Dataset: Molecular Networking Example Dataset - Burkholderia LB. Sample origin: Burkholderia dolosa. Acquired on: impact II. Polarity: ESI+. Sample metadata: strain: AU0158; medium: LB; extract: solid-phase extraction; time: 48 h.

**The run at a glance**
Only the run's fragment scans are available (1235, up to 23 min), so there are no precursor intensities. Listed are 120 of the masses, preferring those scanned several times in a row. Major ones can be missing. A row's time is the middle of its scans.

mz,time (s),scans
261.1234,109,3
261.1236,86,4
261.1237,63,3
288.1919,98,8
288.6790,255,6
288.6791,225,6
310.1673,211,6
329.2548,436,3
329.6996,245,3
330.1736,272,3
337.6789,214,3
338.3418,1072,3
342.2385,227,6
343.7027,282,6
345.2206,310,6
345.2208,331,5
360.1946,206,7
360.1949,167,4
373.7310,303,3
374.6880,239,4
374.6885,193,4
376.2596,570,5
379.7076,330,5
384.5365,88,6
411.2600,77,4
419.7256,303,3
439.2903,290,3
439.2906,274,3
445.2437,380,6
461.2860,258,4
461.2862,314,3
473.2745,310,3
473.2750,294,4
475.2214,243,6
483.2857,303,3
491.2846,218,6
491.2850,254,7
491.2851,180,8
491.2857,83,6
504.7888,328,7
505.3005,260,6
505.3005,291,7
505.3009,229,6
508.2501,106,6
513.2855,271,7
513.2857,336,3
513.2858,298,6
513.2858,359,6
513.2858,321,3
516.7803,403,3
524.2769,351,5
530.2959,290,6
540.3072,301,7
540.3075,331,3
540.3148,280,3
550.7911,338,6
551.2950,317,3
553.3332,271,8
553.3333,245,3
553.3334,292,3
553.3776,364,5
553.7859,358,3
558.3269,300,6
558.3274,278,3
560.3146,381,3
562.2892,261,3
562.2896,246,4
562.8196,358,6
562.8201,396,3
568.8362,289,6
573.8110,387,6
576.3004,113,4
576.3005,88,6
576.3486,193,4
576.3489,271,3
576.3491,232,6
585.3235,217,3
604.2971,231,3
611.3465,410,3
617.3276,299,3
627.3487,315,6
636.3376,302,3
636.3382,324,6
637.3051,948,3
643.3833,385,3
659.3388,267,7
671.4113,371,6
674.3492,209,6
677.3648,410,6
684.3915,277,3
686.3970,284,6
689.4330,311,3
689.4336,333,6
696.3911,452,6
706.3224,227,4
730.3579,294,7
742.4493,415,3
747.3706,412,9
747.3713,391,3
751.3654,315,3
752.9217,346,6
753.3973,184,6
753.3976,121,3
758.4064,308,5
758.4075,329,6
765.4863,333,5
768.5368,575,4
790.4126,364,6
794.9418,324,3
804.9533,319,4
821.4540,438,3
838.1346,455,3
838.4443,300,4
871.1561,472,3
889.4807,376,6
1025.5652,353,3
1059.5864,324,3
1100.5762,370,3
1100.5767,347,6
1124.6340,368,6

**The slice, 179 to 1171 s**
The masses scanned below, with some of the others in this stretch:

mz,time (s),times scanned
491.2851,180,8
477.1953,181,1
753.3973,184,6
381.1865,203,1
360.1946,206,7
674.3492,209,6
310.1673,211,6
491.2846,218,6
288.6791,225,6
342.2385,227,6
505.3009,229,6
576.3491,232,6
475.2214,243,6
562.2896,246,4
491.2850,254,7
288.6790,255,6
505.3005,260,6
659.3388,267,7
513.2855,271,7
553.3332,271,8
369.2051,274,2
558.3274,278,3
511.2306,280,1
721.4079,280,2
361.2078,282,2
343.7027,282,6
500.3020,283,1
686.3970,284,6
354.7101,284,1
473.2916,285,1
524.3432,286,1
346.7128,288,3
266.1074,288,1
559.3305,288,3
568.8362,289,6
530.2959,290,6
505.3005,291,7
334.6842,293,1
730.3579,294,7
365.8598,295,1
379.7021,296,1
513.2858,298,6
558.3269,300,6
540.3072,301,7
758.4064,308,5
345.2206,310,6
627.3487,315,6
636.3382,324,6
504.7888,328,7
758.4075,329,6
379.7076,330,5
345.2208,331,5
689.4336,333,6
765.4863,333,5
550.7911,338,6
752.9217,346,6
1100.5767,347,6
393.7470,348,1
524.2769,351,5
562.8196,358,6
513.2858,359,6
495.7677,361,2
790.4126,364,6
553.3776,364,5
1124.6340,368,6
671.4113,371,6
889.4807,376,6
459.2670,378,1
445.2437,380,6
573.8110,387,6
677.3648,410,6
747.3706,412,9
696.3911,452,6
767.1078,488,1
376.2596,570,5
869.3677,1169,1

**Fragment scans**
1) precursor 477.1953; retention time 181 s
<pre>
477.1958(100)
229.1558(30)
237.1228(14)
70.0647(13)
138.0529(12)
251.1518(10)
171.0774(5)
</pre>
Ion C20H30N4NaO8+, likely [M+Na]+ of C20H30N4O8; structure open. This ion alone may not settle the call.
Fragment ions: m/z 70.0647 C4H8N+ | m/z 477.1958 C20H30N4NaO8+ precursor

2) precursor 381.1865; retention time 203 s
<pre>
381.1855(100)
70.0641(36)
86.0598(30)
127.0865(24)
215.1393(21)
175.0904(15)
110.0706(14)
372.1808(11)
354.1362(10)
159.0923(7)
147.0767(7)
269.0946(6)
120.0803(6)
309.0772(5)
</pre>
Low-mass fragments fit 86.0598 C4H8NO+, 70.0641 C4H8N+. Possible markers: 70.0641 (proline immonium).

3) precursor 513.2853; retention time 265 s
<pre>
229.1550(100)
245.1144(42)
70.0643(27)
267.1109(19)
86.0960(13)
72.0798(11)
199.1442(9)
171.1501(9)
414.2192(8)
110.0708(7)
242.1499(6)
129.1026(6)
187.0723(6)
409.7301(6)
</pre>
Low-mass fragments fit 86.0960 C5H12N+, 72.0798 C4H10N+, 70.0643 C4H8N+. Possible markers: 70.0643 (proline immonium).

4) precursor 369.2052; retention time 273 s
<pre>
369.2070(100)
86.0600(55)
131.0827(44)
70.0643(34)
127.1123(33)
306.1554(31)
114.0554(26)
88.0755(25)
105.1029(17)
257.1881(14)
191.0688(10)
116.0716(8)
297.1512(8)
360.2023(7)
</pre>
Low-mass fragments fit 116.0716 C5H10NO2+, 114.0554 C5H8NO2+, 105.1029 C4H13N2O+, 88.0755 C4H10NO+, 86.0600 C4H8NO+, 70.0643 C4H8N+. Possible markers: 70.0643 (proline immonium).

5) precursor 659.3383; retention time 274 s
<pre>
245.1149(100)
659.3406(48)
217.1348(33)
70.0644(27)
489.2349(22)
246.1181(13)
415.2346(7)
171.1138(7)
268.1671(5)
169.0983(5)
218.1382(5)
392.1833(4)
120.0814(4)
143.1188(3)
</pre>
[M+H]+ of C32H46N6O9; probably CC(NC(=O)C(N)C(C)C)C(=O)N1CCCC1C(=O)NC(Cc1ccccc1)C(=O)N1CCCC1C(=O)NC(CCC(=O)O)C(=O)O or a near isomer.
Fragment ions: m/z 70.0644 C4H8N+ | m/z 120.0814 C8H10N+ | m/z 169.0983 C8H13N2O2+ | m/z 171.1138 C8H15N2O2+ | m/z 217.1348 C13H17N2O+ | m/z 268.1671 C13H22N3O3+ | m/z 659.3406 C32H47N6O9+ precursor

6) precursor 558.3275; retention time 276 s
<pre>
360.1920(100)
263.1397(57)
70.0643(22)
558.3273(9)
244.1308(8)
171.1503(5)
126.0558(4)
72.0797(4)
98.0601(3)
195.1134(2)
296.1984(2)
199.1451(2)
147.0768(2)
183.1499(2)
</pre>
[M+H]+ of C29H43N5O6; probably CC(C)C(N)C(=O)NC(C(=O)N1CCCC1C(=O)N1CCCC1C(=O)NC(Cc1ccccc1)C(=O)O)C(C)C or a near isomer. Likely class: Polypeptides.
Fragment ions: m/z 70.0643 C4H8N+ | m/z 126.0558 C6H8NO2+ | m/z 171.1503 C9H19N2O+ | m/z 244.1308 C10H18N3O4+ | m/z 263.1397 C14H19N2O3+ | m/z 558.3273 C29H44N5O6+ precursor

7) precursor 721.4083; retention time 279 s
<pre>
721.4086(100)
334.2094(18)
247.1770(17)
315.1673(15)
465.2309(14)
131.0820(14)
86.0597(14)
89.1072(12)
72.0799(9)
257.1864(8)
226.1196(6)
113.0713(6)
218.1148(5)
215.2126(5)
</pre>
Low-mass fragments fit 89.1072 C4H13N2+, 86.0597 C4H8NO+, 72.0799 C4H10N+.

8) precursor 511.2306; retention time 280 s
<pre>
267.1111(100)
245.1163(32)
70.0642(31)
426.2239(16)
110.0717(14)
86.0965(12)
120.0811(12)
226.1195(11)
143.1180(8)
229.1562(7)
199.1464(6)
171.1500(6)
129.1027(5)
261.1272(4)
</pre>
Ion formula probably C28H32N4NaO4+.
Fragment ions: m/z 70.0642 C4H8N+ | m/z 86.0965 C5H12N+ | m/z 110.0717 C5H8N3+ | m/z 120.0811 C8H10N+ | m/z 129.1027 C6H13N2O+ | m/z 143.1180 C7H15N2O+ | m/z 171.1500 C9H19N2O+

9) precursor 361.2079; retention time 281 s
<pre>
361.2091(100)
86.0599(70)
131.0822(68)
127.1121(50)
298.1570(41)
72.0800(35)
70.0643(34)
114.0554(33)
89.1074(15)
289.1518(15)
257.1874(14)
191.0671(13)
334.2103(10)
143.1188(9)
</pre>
Low-mass fragments fit 114.0554 C5H8NO2+, 89.1074 C4H13N2+, 86.0599 C4H8NO+, 72.0800 C4H10N+, 70.0643 C4H8N+. Possible markers: 70.0643 (proline immonium).

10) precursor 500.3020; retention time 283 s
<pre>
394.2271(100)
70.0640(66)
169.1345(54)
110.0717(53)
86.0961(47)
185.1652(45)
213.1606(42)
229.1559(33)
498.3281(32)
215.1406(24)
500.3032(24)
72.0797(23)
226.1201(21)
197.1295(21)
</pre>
Low-mass fragments fit 86.0961 C5H12N+, 72.0797 C4H10N+, 70.0640 C4H8N+. Possible markers: 86.0961 (leucine or isoleucine immonium), 70.0640 (proline immonium).

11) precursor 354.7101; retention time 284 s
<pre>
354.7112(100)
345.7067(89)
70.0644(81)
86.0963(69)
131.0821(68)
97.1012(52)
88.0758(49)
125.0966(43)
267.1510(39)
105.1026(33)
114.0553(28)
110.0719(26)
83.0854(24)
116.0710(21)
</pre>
Low-mass fragments fit 116.0710 C5H10NO2+, 114.0553 C5H8NO2+, 105.1026 C4H13N2O+, 97.1012 C7H13+, 88.0758 C4H10NO+, 86.0963 C5H12N+, 83.0854 C6H11+, 70.0644 C4H8N+. Possible markers: 86.0963 (leucine or isoleucine immonium), 70.0644 (proline immonium).

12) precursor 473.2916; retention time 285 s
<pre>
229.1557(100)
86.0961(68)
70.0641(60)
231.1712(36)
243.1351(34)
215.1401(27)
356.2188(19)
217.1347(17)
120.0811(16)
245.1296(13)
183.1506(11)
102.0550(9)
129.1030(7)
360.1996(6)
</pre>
Ion C22H41N4O7+, likely [M+H]+ of C22H40N4O7; structure open. This scan alone may not settle the call.
Fragment ions: m/z 70.0641 C4H8N+ | m/z 86.0961 C5H12N+ | m/z 102.0550 C4H8NO2+ | m/z 120.0811 C8H10N+ | m/z 129.1030 C6H13N2O+ | m/z 183.1506 C10H19N2O+ | m/z 215.1401 C10H19N2O3+ | m/z 217.1347 C13H17N2O+ | m/z 229.1557 C11H21N2O3+ | m/z 231.1712 C11H23N2O3+ | m/z 243.1351 C11H19N2O4+ | m/z 245.1296 C14H17N2O2+ | m/z 356.2188 C17H30N3O5+ | m/z 360.1996 C17H30NO7+

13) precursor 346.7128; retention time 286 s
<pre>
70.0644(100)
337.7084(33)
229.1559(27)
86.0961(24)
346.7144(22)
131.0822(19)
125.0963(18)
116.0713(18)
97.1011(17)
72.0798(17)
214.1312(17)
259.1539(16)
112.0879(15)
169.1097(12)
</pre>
Low-mass fragments fit 116.0713 C5H10NO2+, 97.1011 C7H13+, 86.0961 C5H12N+, 72.0798 C4H10N+, 70.0644 C4H8N+. Possible markers: 86.0961 (leucine or isoleucine immonium), 70.0644 (proline immonium).

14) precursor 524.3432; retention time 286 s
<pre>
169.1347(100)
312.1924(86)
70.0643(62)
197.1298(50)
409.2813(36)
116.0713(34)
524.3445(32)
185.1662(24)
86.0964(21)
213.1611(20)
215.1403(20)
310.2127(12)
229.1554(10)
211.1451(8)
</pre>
[M+H]+ of C26H45N5O6; a weak lead is CC(C)CC(NC(=O)C(N)C(C)C)C(=O)N1CCCC1C(=O)NC(C(=O)N1CCCC1C(=O)O)C(C)C or something close to it. Likely class: Polypeptides.
Fragment ions: m/z 70.0643 C4H8N+ | m/z 86.0964 C5H12N+ | m/z 116.0713 C5H10NO2+ | m/z 169.1347 C9H17N2O+ | m/z 185.1662 C10H21N2O+ | m/z 197.1298 C10H17N2O2+ | m/z 211.1451 C11H19N2O2+ | m/z 213.1611 C11H21N2O2+ | m/z 215.1403 C10H19N2O3+ | m/z 229.1554 C11H21N2O3+ | m/z 310.2127 C16H28N3O3+ | m/z 312.1924 C15H26N3O4+ | m/z 409.2813 C21H37N4O4+ | m/z 524.3445 C26H46N5O6+ precursor

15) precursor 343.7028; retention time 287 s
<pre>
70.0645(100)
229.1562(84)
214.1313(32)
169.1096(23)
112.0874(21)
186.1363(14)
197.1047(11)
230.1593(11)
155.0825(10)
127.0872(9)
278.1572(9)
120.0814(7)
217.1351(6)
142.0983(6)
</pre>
Low-mass fragments fit 120.0814 C8H10N+, 70.0645 C4H8N+. Possible markers: 70.0645 (proline immonium).

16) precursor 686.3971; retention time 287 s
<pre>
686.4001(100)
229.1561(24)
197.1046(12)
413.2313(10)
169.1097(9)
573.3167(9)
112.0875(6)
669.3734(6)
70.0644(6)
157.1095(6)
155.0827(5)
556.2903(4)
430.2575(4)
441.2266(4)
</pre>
[M+H]+ of C33H51N9O7; a weak lead is CCC(C)C(NC(=O)C1CCCN1C(=O)C(Cc1ccccc1)NC(=O)C1CCCN1C(=O)CNC(=O)C(N)CCCNC(=N)N)C(=O)O or something close to it. Likely class: Polypeptides.
Fragment ions: m/z 70.0644 C4H8N+ | m/z 112.0875 C5H10N3+ | m/z 155.0827 C7H11N2O2+ | m/z 157.1095 C6H13N4O+ | m/z 169.1097 C7H13N4O+ | m/z 197.1046 C8H13N4O2+ | m/z 229.1561 C11H21N2O3+ | m/z 669.3734 C33H49N8O7+ loss of NH3

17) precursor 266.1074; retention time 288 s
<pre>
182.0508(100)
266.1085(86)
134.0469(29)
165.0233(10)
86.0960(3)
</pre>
Likely CSc1nc(NCC=C(C)CO)c2[nH]cnc2n1 (C11H15N5OS, [M+H]+). Likely class: Imidazopyrimidines.
Chance of each structure for C11H15N5OS [M+H]+: 72% CSc1nc(NCC=C(C)CO)c2[nH]cnc2n1 | 28% not listed
Fragment ions: m/z 134.0469 C5H4N5+ | m/z 165.0233 C6H5N4S+ | m/z 182.0508 C6H8N5S+ loss of C5H8O | m/z 266.1085 C11H16N5OS+ precursor

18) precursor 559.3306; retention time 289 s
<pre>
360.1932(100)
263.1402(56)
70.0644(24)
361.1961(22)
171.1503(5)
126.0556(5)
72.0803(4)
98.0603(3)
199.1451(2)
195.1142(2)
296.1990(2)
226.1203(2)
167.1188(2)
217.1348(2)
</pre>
[M+H]+ of C29H43N5O6; probably CC(C)C(N)C(=O)NC(C(=O)N1CCCC1C(=O)N1CCCC1C(=O)NC(Cc1ccccc1)C(=O)O)C(C)C or a near isomer. What was isolated is the M+1 isotope of that ion.

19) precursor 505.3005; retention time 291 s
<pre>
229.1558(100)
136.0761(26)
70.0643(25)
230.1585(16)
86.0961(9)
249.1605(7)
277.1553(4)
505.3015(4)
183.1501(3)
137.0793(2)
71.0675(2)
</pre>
[M+H]+ of C26H40N4O6; a weak lead is CCC(C)C(NC(=O)C1CCCN1C(=O)C(NC(=O)C(N)Cc1ccc(O)cc1)C(C)CC)C(=O)O or something close to it.
Fragment ions: m/z 70.0643 C4H8N+ | m/z 86.0961 C5H12N+ | m/z 136.0761 C8H10NO+ | m/z 229.1558 C11H21N2O3+ | m/z 249.1605 C14H21N2O2+ | m/z 277.1553 C15H21N2O3+ | m/z 505.3015 C26H41N4O6+ precursor

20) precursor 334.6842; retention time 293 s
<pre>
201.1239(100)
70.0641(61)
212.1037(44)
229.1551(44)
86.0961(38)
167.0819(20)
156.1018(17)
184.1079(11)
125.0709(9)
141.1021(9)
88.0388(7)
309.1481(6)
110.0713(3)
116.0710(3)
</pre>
Low-mass fragments fit 88.0388 C3H6NO2+, 86.0961 C5H12N+, 70.0641 C4H8N+. Possible markers: 86.0961 (leucine or isoleucine immonium), 70.0641 (proline immonium).

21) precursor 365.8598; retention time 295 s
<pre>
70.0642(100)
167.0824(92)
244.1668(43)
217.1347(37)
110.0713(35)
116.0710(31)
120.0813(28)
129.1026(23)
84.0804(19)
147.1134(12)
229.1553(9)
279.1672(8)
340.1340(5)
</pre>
Low-mass fragments fit 120.0813 C8H10N+, 116.0710 C5H10NO2+, 84.0804 C5H10N+, 70.0642 C4H8N+. Possible markers: 120.0813 (phenylalanine immonium), 84.0804 (lysine or pipecolate immonium), 70.0642 (proline immonium).

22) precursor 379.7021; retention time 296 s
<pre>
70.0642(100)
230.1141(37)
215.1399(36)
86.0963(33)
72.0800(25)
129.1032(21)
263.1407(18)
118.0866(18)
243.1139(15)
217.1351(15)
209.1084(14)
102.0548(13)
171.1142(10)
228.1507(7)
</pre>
Low-mass fragments fit 118.0866 C5H12NO2+, 102.0548 C4H8NO2+, 86.0963 C5H12N+, 72.0800 C4H10N+, 70.0642 C4H8N+. Possible markers: 86.0963 (leucine or isoleucine immonium), 70.0642 (proline immonium).

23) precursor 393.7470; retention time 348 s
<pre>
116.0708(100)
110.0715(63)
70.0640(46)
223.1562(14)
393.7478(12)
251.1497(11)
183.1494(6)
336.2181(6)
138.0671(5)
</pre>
Low-mass fragments fit 116.0708 C5H10NO2+, 70.0640 C4H8N+. Possible markers: 70.0640 (proline immonium).

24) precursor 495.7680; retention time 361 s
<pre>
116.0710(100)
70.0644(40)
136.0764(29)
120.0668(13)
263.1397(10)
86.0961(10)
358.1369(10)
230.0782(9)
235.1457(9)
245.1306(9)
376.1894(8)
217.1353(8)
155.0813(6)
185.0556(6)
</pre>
Low-mass fragments fit 116.0710 C5H10NO2+, 86.0961 C5H12N+, 70.0644 C4H8N+. Possible markers: 70.0644 (proline immonium).

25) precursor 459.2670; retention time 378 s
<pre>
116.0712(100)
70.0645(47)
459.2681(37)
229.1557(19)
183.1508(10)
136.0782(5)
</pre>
Low-mass fragments fit 116.0712 C5H10NO2+, 70.0645 C4H8N+. Possible markers: 70.0645 (proline immonium). Candidate ion formulas, none certain: C26H39N2O3S+ 0.14.

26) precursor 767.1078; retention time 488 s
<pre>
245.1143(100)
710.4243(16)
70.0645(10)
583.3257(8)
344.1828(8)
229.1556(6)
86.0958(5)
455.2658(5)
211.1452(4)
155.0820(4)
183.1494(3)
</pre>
Low-mass fragments fit 86.0958 C5H12N+, 70.0645 C4H8N+.

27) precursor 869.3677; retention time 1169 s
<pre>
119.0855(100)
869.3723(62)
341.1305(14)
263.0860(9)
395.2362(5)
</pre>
Ion formula probably C53H59O7P2+.
Fragment ions: m/z 119.0855 C9H11+ | m/z 869.3723 C53H59O7P2+ precursor

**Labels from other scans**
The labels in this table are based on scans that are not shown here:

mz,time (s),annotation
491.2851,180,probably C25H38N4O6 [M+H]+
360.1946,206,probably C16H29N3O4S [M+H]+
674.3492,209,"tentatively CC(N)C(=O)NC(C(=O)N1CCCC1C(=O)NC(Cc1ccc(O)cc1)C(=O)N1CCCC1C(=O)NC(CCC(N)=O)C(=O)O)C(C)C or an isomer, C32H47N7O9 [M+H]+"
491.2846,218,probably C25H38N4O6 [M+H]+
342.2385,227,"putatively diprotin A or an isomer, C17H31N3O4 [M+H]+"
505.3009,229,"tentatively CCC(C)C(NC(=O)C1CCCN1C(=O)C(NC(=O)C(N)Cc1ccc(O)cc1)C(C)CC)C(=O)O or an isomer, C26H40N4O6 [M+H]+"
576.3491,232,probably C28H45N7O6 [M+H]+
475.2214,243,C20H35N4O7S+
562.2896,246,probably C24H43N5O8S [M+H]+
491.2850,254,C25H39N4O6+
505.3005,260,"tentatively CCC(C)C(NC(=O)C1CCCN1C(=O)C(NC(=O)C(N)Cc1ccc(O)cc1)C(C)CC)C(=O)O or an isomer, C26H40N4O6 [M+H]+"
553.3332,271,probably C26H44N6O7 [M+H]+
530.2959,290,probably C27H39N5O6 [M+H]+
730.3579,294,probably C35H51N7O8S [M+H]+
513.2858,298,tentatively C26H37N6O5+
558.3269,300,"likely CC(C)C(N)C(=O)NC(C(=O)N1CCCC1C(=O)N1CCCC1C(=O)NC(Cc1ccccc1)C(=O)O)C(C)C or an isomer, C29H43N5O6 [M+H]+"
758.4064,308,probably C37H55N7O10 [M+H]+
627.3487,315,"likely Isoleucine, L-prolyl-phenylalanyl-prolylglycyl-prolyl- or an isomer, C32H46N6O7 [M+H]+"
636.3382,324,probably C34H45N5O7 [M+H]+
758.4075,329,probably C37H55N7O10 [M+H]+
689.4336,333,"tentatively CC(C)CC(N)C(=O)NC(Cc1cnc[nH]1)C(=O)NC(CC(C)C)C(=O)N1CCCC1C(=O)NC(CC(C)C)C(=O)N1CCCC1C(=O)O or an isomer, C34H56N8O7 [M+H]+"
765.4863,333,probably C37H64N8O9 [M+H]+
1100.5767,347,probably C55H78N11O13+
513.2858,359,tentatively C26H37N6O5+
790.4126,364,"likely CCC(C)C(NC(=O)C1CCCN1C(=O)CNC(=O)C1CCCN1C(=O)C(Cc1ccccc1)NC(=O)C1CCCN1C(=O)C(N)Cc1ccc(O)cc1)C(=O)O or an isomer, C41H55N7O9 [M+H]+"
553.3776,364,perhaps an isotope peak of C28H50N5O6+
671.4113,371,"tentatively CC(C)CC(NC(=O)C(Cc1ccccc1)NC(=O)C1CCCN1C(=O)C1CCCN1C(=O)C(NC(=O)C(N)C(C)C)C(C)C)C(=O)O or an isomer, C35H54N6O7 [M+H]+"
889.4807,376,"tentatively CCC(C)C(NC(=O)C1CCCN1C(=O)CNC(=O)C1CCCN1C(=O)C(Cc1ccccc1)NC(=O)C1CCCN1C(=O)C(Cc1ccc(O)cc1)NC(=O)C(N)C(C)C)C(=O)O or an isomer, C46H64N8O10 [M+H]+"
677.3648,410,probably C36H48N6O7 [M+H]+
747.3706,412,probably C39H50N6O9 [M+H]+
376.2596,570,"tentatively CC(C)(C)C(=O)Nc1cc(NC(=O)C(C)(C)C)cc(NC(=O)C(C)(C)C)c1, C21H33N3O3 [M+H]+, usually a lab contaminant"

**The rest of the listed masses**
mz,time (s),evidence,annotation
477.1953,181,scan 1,probably C20H30N4O8 [M+Na]+
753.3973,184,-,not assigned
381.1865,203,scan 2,not assigned
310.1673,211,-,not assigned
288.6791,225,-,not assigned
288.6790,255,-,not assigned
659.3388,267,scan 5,"likely CC(NC(=O)C(N)C(C)C)C(=O)N1CCCC1C(=O)NC(Cc1ccccc1)C(=O)N1CCCC1C(=O)NC(CCC(=O)O)C(=O)O or an isomer, C32H46N6O9 [M+H]+"
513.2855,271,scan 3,not assigned
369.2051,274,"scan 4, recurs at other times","not assigned (perhaps background, or a peak's tail)"
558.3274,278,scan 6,"likely CC(C)C(N)C(=O)NC(C(=O)N1CCCC1C(=O)N1CCCC1C(=O)NC(Cc1ccccc1)C(=O)O)C(C)C or an isomer, C29H43N5O6 [M+H]+"
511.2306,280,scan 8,tentatively C28H32N4NaO4+
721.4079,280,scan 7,not assigned
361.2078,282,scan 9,not assigned
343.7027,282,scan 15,not assigned
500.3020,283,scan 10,not assigned
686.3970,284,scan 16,"tentatively CCC(C)C(NC(=O)C1CCCN1C(=O)C(Cc1ccccc1)NC(=O)C1CCCN1C(=O)CNC(=O)C(N)CCCNC(=N)N)C(=O)O or an isomer, C33H51N9O7 [M+H]+"
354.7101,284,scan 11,not assigned
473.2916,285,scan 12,probably C22H40N4O7 [M+H]+
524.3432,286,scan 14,"tentatively CC(C)CC(NC(=O)C(N)C(C)C)C(=O)N1CCCC1C(=O)NC(C(=O)N1CCCC1C(=O)O)C(C)C or an isomer, C26H45N5O6 [M+H]+"
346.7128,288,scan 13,not assigned
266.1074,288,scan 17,"likely CSc1nc(NCC=C(C)CO)c2[nH]cnc2n1, C11H15N5OS [M+H]+"
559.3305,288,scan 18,perhaps an isotope peak of C29H44N5O6+
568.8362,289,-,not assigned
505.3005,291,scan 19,"tentatively CCC(C)C(NC(=O)C1CCCN1C(=O)C(NC(=O)C(N)Cc1ccc(O)cc1)C(C)CC)C(=O)O or an isomer, C26H40N4O6 [M+H]+"
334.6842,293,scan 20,not assigned
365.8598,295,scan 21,not assigned
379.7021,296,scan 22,not assigned
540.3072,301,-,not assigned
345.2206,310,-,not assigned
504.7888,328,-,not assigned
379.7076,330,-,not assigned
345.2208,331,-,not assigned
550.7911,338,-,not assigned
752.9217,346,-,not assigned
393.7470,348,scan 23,not assigned
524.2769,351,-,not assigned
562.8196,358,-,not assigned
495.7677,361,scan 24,not assigned
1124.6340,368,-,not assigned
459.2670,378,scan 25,not assigned
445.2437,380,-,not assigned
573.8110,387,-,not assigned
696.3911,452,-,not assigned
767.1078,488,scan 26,not assigned
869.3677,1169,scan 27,tentatively C53H59O7P2+